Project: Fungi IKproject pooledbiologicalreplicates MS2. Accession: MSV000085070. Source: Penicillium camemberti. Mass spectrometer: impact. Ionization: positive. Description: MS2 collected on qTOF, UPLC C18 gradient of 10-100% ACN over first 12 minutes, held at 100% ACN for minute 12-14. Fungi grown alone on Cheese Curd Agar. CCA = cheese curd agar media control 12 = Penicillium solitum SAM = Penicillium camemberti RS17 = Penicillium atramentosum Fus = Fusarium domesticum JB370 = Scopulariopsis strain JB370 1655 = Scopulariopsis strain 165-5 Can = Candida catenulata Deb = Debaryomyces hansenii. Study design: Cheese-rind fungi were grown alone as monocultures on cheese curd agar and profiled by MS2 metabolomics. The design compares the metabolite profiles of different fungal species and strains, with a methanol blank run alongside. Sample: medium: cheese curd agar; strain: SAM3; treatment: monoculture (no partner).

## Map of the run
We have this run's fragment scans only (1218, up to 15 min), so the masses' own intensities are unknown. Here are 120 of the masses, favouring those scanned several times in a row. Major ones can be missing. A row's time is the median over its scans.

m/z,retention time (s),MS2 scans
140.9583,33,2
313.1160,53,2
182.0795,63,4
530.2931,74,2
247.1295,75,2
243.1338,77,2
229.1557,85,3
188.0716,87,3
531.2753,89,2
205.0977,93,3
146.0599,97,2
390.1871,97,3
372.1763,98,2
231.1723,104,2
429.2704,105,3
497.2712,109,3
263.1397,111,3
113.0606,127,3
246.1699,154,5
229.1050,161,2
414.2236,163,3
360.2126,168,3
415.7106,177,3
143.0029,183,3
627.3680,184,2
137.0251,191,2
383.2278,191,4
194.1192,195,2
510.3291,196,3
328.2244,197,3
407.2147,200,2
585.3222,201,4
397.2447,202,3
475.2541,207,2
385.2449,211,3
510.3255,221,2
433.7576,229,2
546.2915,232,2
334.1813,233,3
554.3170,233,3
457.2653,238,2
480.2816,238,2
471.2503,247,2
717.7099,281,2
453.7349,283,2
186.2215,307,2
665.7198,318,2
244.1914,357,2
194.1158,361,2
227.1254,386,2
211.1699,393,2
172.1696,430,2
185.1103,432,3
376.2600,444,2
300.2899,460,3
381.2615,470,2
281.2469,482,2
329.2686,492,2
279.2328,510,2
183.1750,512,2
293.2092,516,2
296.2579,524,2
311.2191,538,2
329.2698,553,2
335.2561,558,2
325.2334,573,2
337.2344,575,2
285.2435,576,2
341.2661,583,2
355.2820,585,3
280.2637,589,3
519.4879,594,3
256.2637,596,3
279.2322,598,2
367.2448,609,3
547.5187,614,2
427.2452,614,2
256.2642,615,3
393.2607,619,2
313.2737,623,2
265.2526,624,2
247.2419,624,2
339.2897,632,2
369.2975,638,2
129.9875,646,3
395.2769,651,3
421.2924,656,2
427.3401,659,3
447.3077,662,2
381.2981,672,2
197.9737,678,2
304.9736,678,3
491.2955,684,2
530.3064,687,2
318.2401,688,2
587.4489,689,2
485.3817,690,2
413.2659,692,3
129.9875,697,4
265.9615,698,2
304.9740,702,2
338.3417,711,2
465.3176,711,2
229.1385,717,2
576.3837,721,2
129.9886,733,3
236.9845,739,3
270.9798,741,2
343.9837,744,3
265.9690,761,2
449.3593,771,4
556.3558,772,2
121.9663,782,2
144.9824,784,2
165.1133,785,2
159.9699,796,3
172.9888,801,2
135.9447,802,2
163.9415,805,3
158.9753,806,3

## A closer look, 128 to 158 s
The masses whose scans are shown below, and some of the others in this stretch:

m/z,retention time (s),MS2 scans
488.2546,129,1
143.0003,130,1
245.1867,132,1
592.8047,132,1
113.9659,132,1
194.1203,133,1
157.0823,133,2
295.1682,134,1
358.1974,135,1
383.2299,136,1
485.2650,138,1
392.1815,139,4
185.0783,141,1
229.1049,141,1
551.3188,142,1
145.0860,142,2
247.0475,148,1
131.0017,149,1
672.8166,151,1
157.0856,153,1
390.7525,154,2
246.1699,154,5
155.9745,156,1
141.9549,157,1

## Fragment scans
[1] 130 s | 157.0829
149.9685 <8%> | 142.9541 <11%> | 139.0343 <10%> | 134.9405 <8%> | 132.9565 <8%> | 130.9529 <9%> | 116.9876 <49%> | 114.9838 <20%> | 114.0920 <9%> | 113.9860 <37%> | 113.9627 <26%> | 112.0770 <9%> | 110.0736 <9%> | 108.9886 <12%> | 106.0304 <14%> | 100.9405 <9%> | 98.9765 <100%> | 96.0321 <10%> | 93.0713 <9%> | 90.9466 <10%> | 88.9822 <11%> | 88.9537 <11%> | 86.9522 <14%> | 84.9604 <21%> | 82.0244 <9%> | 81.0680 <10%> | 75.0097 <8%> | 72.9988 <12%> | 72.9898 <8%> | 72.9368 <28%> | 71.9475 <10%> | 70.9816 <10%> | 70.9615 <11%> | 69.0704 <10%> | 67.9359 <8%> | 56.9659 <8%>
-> Formula: undetermined. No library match.

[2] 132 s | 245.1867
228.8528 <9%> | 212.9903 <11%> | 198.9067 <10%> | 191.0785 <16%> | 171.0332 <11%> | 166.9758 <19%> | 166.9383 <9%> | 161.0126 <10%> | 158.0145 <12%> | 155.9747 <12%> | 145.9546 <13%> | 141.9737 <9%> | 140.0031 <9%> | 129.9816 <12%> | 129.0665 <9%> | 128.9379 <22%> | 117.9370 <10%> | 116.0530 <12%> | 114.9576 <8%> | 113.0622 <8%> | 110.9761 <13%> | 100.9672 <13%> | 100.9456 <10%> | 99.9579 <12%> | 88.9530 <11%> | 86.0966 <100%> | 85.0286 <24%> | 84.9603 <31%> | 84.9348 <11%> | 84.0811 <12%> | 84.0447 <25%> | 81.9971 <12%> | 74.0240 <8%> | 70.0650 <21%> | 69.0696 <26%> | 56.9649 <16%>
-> Ion formula probably C12H25N2O3+. This spectrum alone may not be enough to confirm it. Some main peaks are unassigned, so the spectrum may be mixed.

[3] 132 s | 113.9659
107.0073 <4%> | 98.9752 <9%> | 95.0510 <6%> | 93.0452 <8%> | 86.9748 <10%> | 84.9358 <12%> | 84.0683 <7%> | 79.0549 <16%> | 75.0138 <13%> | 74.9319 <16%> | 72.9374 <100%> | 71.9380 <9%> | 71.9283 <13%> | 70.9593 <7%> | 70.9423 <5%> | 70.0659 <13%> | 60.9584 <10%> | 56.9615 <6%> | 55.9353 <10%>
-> Formula: undetermined. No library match.

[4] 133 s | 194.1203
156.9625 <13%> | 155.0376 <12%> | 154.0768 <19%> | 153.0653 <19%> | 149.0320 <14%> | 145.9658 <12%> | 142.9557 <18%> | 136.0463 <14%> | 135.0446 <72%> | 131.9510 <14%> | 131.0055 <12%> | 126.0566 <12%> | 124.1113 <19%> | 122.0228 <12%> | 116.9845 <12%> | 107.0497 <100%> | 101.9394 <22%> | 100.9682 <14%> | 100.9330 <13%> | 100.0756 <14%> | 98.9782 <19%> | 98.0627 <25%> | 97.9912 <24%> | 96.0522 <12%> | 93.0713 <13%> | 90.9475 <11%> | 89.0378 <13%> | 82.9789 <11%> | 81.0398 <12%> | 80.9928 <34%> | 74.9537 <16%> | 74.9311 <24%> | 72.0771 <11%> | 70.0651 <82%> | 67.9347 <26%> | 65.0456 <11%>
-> Formula: undetermined. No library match.

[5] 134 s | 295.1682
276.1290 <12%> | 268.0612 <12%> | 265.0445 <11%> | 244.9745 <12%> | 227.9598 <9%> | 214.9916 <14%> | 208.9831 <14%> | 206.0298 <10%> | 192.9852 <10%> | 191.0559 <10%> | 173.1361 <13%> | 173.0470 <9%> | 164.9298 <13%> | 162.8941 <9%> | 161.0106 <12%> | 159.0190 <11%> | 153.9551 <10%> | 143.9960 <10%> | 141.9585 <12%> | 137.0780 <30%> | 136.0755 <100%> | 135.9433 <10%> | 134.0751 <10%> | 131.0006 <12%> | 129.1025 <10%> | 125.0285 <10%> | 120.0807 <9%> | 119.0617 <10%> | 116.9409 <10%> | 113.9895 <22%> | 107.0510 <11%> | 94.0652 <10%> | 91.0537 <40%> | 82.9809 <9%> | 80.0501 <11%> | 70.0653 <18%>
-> Small ions: 120.0807 C8H10N+, 94.0652 C6H8N+, 80.0501 C5H6N+, 70.0653 C4H8N+. Possible markers: 70.0653 (proline immonium). Formula: undetermined. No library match.

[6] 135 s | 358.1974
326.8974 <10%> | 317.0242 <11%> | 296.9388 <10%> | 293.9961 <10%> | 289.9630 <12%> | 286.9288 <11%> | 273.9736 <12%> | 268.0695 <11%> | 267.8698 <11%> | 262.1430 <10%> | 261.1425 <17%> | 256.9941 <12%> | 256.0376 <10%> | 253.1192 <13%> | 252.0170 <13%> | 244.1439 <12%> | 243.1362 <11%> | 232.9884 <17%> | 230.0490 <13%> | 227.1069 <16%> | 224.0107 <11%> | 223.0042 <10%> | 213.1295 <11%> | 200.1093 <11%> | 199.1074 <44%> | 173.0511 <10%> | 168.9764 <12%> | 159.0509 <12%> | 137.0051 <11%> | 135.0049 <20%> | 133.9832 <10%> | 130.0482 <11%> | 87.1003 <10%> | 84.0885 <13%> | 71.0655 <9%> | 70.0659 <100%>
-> Composition C16H28N3O6+; not identified further.

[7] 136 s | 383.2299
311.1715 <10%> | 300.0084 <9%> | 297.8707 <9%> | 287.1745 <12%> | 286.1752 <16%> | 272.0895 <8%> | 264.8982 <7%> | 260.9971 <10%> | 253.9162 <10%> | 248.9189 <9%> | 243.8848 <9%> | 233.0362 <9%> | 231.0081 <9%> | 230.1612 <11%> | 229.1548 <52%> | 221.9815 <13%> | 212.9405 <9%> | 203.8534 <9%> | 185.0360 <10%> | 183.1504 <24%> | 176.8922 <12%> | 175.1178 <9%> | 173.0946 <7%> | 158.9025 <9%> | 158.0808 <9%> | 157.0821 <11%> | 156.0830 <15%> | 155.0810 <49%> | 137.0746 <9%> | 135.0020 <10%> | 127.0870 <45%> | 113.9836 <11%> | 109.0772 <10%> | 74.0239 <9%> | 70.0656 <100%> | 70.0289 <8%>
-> C18H31N4O5+; most likely C18H30N4O5 as [M+H]+. No structure assigned.
Peak formulas, by exact mass:
  311.1715: C14H23N4O4+ (C4H8O lost)
  286.1752: C13H24N3O4+ (C5H7NO lost)
  229.1548: C11H21N2O3+
  183.1504: C10H19N2O+
  155.0810: C7H11N2O2+
  127.0870: C6H11N2O+
  113.9836: C3NO4+
  109.0772: C6H9N2+
  74.0239: C2H4NO2+
  70.0656: C4H8N+
  70.0289: C3H4NO+
Chance of each structure for C18H30N4O5 [M+H]+:
  CCC(C)C(NC(=O)C1CCCN1C(=O)CN)C(=O)N1CCCC1C(=O)O: 9%
  CC(C)CC(NC(=O)C1CCCN1C(=O)CNC(=O)C1CCCN1)C(=O)O (in silico): 3%
  CCC(C)C(NC(=O)C1CCCN1C(=O)C1CCCN1C(=O)CN)C(=O)O (in silico): 3%
  CCC(C)C(NC(=O)C1CCCN1C(=O)CNC(=O)C1CCCN1)C(=O)O (in silico): 3%
  none of these: 82%

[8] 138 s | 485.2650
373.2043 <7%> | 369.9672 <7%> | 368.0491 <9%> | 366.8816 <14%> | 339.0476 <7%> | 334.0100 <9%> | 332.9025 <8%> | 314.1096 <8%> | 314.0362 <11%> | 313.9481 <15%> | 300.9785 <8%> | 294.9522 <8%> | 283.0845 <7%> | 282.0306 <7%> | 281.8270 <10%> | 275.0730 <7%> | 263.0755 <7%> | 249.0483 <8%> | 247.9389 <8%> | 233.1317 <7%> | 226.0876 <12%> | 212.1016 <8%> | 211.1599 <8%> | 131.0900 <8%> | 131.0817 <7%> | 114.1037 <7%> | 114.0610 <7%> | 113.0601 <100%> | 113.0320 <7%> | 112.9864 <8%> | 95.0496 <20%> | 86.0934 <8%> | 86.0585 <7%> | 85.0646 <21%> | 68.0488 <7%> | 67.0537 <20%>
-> Ion formula probably C27H37N2O6+.
Peak formulas, by exact mass:
  233.1317: C18H17+
  226.0876: C14H12NO2+
  131.0817: C5H11N2O2+
  113.0601: C6H9O2+
  112.9864: C4HO4+
  95.0496: C6H7O+
  85.0646: C5H9O+
  68.0488: C4H6N+
  67.0537: C5H7+

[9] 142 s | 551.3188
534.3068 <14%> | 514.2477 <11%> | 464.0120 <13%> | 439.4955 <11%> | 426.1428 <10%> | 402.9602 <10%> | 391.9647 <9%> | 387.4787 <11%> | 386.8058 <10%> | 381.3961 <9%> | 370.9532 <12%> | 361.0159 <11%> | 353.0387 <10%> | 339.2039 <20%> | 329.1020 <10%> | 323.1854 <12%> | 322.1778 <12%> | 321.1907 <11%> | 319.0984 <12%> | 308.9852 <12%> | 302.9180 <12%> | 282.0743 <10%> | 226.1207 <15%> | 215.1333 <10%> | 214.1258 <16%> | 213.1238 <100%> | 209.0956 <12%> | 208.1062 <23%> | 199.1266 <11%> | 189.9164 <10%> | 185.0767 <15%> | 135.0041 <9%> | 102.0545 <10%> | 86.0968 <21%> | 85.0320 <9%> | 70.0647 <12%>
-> Ion formula probably C26H43N6O7+.
Peak formulas, by exact mass:
  339.2039: C16H27N4O4+
  322.1778: C16H24N3O4+
  213.1238: C10H17N2O3+
  185.0767: C4H13N2O6+
  135.0041: C2H3N2O5+
  102.0545: C4H8NO2+
  86.0968: C5H12N+
  70.0647: C4H8N+
Chance of each structure for C26H42N6O7 [M+H]+:
  CCC(C)C(NC(=O)C(CCC(N)=O)NC(=O)C1CCCN1)C(=O)N1CCCC1C(=O)N1CCCC1C(=O)O (in silico): 11%
  none of these: 89%

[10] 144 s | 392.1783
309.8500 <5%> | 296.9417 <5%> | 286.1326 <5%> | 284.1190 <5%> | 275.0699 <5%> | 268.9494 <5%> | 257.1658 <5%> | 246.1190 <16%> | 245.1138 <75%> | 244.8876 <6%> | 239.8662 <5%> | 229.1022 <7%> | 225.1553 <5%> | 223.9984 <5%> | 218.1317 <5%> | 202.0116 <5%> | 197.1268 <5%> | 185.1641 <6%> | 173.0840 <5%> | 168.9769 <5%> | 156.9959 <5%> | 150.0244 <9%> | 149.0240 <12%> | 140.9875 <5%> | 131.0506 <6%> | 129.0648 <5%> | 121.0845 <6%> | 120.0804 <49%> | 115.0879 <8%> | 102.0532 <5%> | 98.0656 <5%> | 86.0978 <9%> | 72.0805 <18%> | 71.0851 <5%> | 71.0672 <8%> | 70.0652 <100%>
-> Small ions: 115.0879 C5H11N2O+, 86.0978 C5H12N+, 72.0805 C4H10N+, 70.0652 C4H8N+. Possible markers: 70.0652 (proline immonium). Formula: undetermined. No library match.

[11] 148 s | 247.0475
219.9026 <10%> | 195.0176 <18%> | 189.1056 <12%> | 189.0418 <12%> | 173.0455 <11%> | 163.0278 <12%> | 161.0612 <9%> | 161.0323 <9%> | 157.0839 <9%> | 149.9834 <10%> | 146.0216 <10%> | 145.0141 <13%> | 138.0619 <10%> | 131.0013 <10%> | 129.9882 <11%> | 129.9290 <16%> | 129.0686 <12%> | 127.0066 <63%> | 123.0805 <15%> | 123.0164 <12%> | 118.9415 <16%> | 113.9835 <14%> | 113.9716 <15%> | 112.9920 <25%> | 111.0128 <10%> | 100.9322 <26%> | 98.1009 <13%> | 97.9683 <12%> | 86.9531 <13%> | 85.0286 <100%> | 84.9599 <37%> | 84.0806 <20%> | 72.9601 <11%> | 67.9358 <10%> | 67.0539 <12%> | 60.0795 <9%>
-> Small ions: 85.0286 C4H5O2+, 84.0806 C5H10N+, 67.0539 C5H7+. Possible markers: 85.0286 (the acylcarnitine marker), 84.0806 (lysine or pipecolate immonium). Formula: undetermined. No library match.

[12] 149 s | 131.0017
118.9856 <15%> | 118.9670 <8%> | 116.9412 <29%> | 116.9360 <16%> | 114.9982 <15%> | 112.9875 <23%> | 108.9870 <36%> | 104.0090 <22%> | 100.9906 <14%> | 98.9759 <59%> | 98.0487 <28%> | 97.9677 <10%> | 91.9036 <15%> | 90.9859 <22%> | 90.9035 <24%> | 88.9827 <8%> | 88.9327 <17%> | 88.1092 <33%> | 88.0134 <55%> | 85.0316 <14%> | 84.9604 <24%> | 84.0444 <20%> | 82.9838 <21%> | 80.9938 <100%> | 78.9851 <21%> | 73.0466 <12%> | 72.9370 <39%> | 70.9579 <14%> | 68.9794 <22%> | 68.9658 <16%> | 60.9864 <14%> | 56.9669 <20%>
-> Precursor loses CH2O to 100.9906, CH4O to 98.9759, C2H6O to 84.9604. Formula: undetermined. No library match.

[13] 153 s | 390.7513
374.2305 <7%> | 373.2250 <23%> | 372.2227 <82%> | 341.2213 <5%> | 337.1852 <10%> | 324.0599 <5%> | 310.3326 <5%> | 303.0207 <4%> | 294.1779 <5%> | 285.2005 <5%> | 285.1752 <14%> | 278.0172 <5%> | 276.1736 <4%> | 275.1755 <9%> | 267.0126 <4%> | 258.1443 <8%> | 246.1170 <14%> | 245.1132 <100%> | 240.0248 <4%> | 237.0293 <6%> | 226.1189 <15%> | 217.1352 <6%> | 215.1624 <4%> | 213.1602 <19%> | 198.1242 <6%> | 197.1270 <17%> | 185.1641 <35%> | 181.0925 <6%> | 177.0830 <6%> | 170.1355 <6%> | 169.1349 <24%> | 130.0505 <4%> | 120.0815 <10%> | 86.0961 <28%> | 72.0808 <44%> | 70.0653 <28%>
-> Small ions: 169.1349 C9H17N2O+, 120.0815 C8H10N+, 86.0961 C5H12N+, 72.0808 C4H10N+, 70.0653 C4H8N+. Possible markers: 86.0961 (leucine or isoleucine immonium), 70.0653 (proline immonium). Formula: undetermined. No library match.

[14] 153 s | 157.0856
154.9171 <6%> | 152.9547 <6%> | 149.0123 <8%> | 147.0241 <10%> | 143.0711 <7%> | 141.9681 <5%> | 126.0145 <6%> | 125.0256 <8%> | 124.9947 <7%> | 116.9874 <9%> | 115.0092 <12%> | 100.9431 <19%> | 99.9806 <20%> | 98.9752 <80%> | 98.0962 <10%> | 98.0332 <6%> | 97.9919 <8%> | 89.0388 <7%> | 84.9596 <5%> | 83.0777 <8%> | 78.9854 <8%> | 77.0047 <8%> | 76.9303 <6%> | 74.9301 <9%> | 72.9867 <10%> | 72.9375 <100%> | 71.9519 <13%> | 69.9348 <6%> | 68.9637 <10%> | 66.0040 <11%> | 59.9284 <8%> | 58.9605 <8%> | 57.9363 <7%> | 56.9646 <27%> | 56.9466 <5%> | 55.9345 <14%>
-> Small ions: 143.0711 C7H11O3+. Formula: undetermined. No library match.

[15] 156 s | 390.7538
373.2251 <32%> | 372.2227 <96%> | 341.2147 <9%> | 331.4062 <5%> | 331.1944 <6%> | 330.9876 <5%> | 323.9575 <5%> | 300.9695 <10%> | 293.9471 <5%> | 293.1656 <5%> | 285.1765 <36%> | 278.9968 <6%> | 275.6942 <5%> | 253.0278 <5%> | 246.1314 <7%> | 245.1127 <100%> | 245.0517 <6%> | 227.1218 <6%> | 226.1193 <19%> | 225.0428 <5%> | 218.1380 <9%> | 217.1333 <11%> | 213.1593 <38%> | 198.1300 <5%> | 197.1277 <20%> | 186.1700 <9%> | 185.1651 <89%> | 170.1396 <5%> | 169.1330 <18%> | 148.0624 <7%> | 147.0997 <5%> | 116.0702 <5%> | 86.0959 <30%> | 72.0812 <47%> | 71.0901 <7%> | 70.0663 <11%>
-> Small ions: 86.0959 C5H12N+, 72.0812 C4H10N+, 70.0663 C4H8N+. Possible markers: 86.0959 (leucine or isoleucine immonium). Formula: undetermined. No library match.

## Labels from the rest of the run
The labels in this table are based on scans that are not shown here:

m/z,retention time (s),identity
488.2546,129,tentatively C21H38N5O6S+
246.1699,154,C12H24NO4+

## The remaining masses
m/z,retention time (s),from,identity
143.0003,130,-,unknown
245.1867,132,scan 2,tentatively C12H25N2O3+ (the spectrum may be mixed)
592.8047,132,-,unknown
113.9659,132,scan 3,unknown
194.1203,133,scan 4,unknown
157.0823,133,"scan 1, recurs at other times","unknown (perhaps background, or a peak's tail)"
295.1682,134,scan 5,unknown
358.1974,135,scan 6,probably C16H28N3O6+
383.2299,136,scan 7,probably C18H30N4O5 [M+H]+
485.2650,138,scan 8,tentatively C27H37N2O6+
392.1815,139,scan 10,unknown
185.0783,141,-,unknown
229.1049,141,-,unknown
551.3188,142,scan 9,tentatively C26H43N6O7+
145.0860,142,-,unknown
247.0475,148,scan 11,unknown
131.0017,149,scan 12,unknown
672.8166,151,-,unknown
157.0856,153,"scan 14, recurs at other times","unknown (perhaps background, or a peak's tail)"
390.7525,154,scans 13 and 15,unknown
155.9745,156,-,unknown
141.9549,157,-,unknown